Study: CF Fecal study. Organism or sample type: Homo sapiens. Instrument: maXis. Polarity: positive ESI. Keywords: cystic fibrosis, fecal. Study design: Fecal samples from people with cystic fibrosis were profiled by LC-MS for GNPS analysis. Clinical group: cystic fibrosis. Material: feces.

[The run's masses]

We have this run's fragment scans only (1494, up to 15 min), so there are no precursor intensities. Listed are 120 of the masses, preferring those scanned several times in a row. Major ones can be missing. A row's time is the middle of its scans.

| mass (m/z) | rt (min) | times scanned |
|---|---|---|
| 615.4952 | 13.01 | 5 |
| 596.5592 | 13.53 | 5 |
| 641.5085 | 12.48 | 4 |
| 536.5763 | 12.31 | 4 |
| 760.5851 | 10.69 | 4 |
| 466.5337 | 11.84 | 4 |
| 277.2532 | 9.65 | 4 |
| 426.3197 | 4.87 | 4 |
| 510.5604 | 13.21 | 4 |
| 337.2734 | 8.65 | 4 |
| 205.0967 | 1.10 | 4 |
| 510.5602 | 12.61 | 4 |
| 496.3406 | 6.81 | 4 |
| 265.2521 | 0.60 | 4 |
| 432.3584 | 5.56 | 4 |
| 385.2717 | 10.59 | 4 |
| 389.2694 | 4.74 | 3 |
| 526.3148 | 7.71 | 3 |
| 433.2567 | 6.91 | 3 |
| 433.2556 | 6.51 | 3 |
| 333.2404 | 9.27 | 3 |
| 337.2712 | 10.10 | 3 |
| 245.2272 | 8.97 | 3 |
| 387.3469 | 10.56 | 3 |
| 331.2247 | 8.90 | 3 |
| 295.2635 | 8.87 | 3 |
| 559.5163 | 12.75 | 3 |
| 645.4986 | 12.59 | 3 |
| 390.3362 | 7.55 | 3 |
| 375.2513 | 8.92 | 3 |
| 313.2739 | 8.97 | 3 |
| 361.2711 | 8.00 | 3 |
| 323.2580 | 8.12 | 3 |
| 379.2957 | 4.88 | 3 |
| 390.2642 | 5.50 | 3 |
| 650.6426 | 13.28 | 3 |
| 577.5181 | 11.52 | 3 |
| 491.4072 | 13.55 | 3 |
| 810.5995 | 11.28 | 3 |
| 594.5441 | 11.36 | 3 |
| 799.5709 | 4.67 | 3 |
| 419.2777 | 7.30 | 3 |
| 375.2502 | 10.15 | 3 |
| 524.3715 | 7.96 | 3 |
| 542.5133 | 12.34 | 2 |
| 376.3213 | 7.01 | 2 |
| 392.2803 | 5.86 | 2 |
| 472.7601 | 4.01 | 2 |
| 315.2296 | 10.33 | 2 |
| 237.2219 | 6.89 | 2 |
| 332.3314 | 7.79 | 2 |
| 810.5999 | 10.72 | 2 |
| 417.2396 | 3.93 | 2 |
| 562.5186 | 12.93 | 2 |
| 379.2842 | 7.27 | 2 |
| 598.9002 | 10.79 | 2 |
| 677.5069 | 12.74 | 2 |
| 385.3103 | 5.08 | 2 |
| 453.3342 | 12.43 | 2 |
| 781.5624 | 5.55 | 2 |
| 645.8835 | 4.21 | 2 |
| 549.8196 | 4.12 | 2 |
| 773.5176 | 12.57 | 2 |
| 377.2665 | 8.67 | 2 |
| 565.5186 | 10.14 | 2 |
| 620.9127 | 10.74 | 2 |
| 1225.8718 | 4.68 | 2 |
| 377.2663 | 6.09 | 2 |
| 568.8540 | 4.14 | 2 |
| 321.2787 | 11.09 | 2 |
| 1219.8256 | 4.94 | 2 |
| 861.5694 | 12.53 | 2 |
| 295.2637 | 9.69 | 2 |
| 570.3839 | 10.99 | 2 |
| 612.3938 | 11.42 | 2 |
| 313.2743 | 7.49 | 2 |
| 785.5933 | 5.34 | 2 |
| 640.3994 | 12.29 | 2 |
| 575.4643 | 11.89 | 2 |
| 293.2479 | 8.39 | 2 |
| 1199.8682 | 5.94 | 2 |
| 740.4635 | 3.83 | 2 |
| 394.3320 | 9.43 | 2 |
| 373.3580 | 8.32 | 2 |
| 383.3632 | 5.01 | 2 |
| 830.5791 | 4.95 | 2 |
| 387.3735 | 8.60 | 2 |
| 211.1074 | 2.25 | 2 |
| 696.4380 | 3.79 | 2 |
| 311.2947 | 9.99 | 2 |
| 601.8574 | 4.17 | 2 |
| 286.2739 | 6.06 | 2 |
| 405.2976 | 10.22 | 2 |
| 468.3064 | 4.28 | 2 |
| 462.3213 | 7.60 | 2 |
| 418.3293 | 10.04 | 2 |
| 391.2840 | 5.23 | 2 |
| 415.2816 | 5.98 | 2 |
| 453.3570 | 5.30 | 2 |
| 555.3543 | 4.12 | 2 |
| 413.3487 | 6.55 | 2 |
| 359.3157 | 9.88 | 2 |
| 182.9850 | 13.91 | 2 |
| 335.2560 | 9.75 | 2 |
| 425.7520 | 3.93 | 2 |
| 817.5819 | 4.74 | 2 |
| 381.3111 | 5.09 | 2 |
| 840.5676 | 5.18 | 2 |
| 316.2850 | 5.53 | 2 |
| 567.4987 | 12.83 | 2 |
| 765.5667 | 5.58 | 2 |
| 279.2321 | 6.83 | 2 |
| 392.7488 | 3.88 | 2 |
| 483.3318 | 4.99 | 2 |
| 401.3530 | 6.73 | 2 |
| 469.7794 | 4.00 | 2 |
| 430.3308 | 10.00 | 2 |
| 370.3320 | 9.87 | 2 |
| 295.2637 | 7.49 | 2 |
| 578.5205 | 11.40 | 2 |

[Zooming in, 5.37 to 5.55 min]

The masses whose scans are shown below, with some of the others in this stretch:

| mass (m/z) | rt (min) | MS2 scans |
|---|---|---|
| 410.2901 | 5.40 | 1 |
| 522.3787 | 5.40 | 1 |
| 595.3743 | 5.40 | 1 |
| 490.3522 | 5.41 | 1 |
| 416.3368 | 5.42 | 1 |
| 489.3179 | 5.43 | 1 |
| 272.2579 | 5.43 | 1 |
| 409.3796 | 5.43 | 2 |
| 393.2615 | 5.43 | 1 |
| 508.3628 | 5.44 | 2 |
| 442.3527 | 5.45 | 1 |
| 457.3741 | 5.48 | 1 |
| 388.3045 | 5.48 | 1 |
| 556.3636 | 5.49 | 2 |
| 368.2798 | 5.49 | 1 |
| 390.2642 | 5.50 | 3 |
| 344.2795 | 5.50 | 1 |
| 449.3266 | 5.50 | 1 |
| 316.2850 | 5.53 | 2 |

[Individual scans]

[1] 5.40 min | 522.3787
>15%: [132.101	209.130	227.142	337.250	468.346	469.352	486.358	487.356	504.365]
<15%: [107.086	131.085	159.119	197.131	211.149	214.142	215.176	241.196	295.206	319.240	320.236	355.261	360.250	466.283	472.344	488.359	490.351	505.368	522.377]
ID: Likely Leucocholic acid, CC(C)CC(NC(=O)CCC(C)C1CCC2C3C(O)CC4CC(O)CCC4(C)C3CC(O)C12C)C(=O)O or a close isomer (C30H51NO6, [M+H]+). (p = 0.85). Likely class: Steroids and steroid derivatives.
Annotated peaks: 107.086 C8H11+; 131.085 C10H11+; 132.101 C6H14NO2+; 197.131 C15H17+; 211.149 C16H19+; 214.142 C11H20NO3+; 227.142 C16H19O+; 241.196 C18H25+; 468.346 C30H46NO3+ (loss of 3 H2O); 472.344 C29H46NO4+; 486.358 C30H48NO4+ (loss of 2 H2O); 490.351 C29H48NO5+ (loss of CH4O); 504.365 C30H50NO5+ (loss of H2O); 522.377 C30H52NO6+ precursor
Candidates for C30H51NO6 [M+H]+, with the chance of each: Leucocholic acid, CC(C)CC(NC(=O)CCC(C)C1CCC2C3C(O)CC4CC(O)CCC4(C)C3CC(O)C12C)C(=O)O, p=0.31; Ile-CA, CCC(C)C(NC(=O)CCC(C)C1CCC2C3C(O)CC4CC(O)CCC4(C)C3CC(O)C12C)C(=O)O, p=0.09; CC(CCC(=O)NCCCCCC(=O)O)C1CCC2C3C(O)CC4CC(O)CCC4(C)C3CC(O)C12C, p=0.07; none of these, p=0.53

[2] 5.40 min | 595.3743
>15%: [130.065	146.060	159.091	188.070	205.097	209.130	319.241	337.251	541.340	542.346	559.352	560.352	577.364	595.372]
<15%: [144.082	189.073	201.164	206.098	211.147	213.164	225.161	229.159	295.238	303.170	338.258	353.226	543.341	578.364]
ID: [M+H]+ of C35H50N2O6. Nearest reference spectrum Trp-CA, CC(CCC(=O)NC(Cc1c[nH]c2ccccc12)C(=O)O)C1CCC2C3C(O)CC4CC(O)CCC4(C)C3CC(O)C12C; the fit is partial, so an isomer is as likely.
Annotated peaks: 130.065 C9H8N+; 146.060 C9H8NO+; 159.091 C10H11N2+; 188.070 C11H10NO2+; 201.164 C15H21+; 205.097 C11H13N2O2+; 211.147 C16H19+; 213.164 C16H21+; 229.159 C16H21O+; 295.238 C17H31N2O2+; 319.241 C24H31+; 337.251 C24H33O+; 541.340 C35H45N2O3+ (loss of 3 H2O); 559.352 C35H47N2O4+ (loss of 2 H2O); 595.372 C35H51N2O6+ precursor

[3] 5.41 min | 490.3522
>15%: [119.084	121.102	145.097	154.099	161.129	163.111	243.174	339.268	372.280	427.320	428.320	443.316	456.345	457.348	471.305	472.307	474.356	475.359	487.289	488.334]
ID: Ion formula probably C29H48NO5+.

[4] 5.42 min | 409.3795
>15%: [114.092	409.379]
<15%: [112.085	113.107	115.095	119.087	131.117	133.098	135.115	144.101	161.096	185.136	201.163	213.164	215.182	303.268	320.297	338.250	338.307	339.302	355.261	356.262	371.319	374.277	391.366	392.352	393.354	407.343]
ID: C25H49N2O2+; most likely C25H48N2O2 as [M+H]+. No structure assigned. (p = 0.84).
Annotated peaks: 113.107 C6H13N2+; 114.092 C6H12NO+; 131.117 C6H15N2O+; 213.164 C16H21+; 338.307 C21H40NO2+ (loss of C4H9N); 339.302 C20H39N2O2+ (loss of C5H10); 391.366 C25H47N2O+ (loss of H2O); 392.352 C25H46NO2+ (loss of NH3); 409.379 C25H49N2O2+ precursor

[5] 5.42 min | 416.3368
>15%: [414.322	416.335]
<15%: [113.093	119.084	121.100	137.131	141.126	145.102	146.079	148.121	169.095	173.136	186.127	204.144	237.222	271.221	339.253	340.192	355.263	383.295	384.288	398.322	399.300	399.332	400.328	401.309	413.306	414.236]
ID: Ion formula probably C23H46NO5+.

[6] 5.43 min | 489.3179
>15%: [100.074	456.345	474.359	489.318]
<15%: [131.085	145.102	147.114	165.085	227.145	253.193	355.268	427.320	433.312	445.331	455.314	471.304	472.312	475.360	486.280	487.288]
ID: Composition C27H46NaO6+; not identified further. This ion alone may not settle the call.

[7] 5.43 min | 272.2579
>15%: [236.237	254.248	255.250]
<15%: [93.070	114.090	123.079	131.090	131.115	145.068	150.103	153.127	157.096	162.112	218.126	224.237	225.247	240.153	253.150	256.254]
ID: Ion formula probably C16H34NO2+. A better scan would help confirm this. (p = 0.74).
Annotated peaks: 93.070 C7H9+; 123.079 C8H11O+; 224.237 C15H30N+ (loss of CH4O2); 236.237 C16H30N+ (loss of 2 H2O); 254.248 C16H32NO+ (loss of H2O)

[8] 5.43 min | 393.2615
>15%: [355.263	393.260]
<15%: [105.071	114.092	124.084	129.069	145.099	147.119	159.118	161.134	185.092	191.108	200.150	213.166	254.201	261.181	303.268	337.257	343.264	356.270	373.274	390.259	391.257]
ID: Ion formula probably C23H37O5+. This ion alone may not settle the call.

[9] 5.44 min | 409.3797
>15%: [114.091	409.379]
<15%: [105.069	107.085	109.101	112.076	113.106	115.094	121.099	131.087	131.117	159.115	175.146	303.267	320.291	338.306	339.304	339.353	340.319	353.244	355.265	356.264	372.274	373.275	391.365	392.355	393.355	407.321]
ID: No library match. Tentative formulas, best first: C25H49N2O2+ 0.92. The first would be C25H48N2O2 as [M+H]+. If C25H49N2O2+: fragments: 391.365 C25H47N2O+, 338.306 C21H40NO2+, 131.117 C6H15N2O+, 114.091 C6H12NO+.

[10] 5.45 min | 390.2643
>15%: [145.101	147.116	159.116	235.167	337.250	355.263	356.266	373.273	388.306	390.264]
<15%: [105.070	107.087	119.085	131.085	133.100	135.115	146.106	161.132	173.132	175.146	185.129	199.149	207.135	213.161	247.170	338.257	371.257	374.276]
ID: Ion formula probably C23H36NO4+. Much of the strong signal is not assigned to this ion.

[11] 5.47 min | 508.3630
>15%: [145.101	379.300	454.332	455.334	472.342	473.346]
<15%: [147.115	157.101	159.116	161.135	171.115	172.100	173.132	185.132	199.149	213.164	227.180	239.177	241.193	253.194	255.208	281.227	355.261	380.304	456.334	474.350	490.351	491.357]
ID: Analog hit: trihydroxycholestanoic acid | CC(CCCC(C)C1CCC2C3C(O)CC4CC(O)CCC4(C)C3CC(O)C12C)C(=O)O | [M+H]+ | delta +57.0215 | +C2H3NO. So [M+H]+ of C29H49NO6. The formula is firmer than the structure.
Annotated peaks: 145.101 C11H13+; 157.101 C12H13+; 159.116 C12H15+; 173.132 C13H17+; 185.132 C14H17+; 199.149 C15H19+; 213.164 C16H21+; 241.193 C18H25+; 253.194 C19H25+; 379.300 C27H39O+; 454.332 C29H44NO3+ (loss of 3 H2O); 472.342 C29H46NO4+ (loss of 2 H2O)

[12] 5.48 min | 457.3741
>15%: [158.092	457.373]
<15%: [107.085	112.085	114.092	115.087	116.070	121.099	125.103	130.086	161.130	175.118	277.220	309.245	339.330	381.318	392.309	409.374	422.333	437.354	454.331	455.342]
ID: Composition C24H49N4O4+; not identified further. A better scan would help confirm this.

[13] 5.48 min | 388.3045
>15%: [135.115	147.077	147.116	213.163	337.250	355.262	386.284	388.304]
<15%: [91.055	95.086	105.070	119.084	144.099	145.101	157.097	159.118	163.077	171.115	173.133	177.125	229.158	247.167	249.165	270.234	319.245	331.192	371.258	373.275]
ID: Ion formula probably C21H42NO5+. A better scan would help confirm this. Much of the strong signal is not assigned to this ion.

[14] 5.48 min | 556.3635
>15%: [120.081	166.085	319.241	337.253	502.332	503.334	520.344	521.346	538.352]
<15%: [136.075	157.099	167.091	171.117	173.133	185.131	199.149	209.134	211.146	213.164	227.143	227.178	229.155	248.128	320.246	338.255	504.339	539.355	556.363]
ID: C33H49NO6, [M+H]+: Phe-CA or an isomer (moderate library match). CC(CCC(=O)NC(Cc1ccccc1)C(=O)O)C1CCC2C3C(O)CC4CC(O)CCC4(C)C3CC(O)C12C.
Annotated peaks: 120.081 C8H10N+; 166.085 C9H12NO2+; 171.117 C13H15+; 185.131 C14H17+; 199.149 C15H19+; 213.164 C16H21+; 227.143 C16H19O+; 227.178 C17H23+; 248.128 C14H18NO3+; 319.241 C24H31+; 337.253 C24H33O+; 502.332 C33H44NO3+ (loss of 3 H2O); 520.344 C33H46NO4+ (loss of 2 H2O); 556.363 C33H50NO6+ precursor

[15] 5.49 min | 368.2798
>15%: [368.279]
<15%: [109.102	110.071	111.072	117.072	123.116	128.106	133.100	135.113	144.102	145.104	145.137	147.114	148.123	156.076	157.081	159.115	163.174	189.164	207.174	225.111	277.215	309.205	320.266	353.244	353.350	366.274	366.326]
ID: Ion formula probably C21H38NO4+.

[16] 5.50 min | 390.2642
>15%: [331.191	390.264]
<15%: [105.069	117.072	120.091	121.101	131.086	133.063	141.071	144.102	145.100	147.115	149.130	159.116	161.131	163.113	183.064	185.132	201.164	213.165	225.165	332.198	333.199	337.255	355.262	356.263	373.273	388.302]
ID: Ion formula probably C23H36NO4+. (p = 0.76).
Annotated peaks: 121.101 C9H13+; 131.086 C10H11+; 144.102 C7H14NO2+; 145.100 C11H13+; 159.116 C12H15+; 161.131 C12H17+; 183.064 C9H11O4+; 185.132 C14H17+; 201.164 C15H21+ (loss of C8H15NO4); 331.191 C20H27O4+ (loss of C3H9N); 332.198 C20H28O4+•; 390.264 C23H36NO4+ precursor

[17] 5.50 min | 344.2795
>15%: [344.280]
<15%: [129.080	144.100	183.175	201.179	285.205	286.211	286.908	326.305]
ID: Composition C19H38NO4+; not identified further. (p = 0.96). Likely class: Fatty Acyls. A better scan would help confirm this.
Annotated peaks: 183.175 C12H23O+ (loss of C7H15NO3); 285.205 C16H29O4+ (loss of C3H9N); 344.280 C19H38NO4+ precursor

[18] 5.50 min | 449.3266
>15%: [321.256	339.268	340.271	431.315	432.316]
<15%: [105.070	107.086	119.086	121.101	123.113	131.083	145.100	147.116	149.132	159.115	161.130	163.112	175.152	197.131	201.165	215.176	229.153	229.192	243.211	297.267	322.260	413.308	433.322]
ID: Composition C27H45O5+; not identified further. (p = 0.99). Likely class: Steroids and steroid derivatives.
Annotated peaks: 105.070 C8H9+; 107.086 C8H11+; 119.086 C9H11+; 121.101 C9H13+; 145.100 C11H13+; 147.116 C11H15+; 149.132 C11H17+; 163.112 C11H15O+; 201.165 C15H21+; 243.211 C18H27+; 321.256 C24H33+; 339.268 C24H35O+; 431.315 C27H43O4+ (loss of H2O)

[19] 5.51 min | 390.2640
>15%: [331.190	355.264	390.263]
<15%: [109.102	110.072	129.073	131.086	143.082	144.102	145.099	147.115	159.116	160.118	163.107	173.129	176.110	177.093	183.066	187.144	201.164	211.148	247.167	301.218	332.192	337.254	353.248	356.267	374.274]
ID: Ion formula probably C23H36NO4+.

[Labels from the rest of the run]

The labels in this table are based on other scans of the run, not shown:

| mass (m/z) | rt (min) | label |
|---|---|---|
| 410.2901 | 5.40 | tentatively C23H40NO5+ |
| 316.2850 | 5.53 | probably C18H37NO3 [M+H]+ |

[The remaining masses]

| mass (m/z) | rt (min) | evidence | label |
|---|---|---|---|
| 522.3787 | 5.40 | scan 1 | likely Leucocholic acid or an isomer, C30H51NO6 [M+H]+ |
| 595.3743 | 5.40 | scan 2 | tentatively Trp-CA or an isomer, C35H50N2O6 [M+H]+ |
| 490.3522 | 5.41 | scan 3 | tentatively C29H48NO5+ |
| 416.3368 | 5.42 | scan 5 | tentatively C23H46NO5+ |
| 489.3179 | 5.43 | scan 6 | probably C27H46NaO6+ |
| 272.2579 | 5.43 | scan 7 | tentatively C16H34NO2+ |
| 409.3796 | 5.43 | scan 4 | probably C25H48N2O2 [M+H]+ |
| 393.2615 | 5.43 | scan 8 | tentatively C23H37O5+ |
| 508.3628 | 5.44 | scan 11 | probably C29H49NO6 [M+H]+ |
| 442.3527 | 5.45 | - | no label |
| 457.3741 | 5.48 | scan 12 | probably C24H49N4O4+ |
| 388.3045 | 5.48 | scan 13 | tentatively C21H42NO5+ (the spectrum may be mixed) |
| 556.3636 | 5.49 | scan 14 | tentatively Phe-CA or an isomer, C33H49NO6 [M+H]+ |
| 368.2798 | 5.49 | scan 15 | tentatively C21H38NO4+ |
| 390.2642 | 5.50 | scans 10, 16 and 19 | tentatively C23H36NO4+ (the spectrum may be mixed) |
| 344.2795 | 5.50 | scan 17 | probably C19H38NO4+ |
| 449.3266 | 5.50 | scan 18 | C27H45O5+ |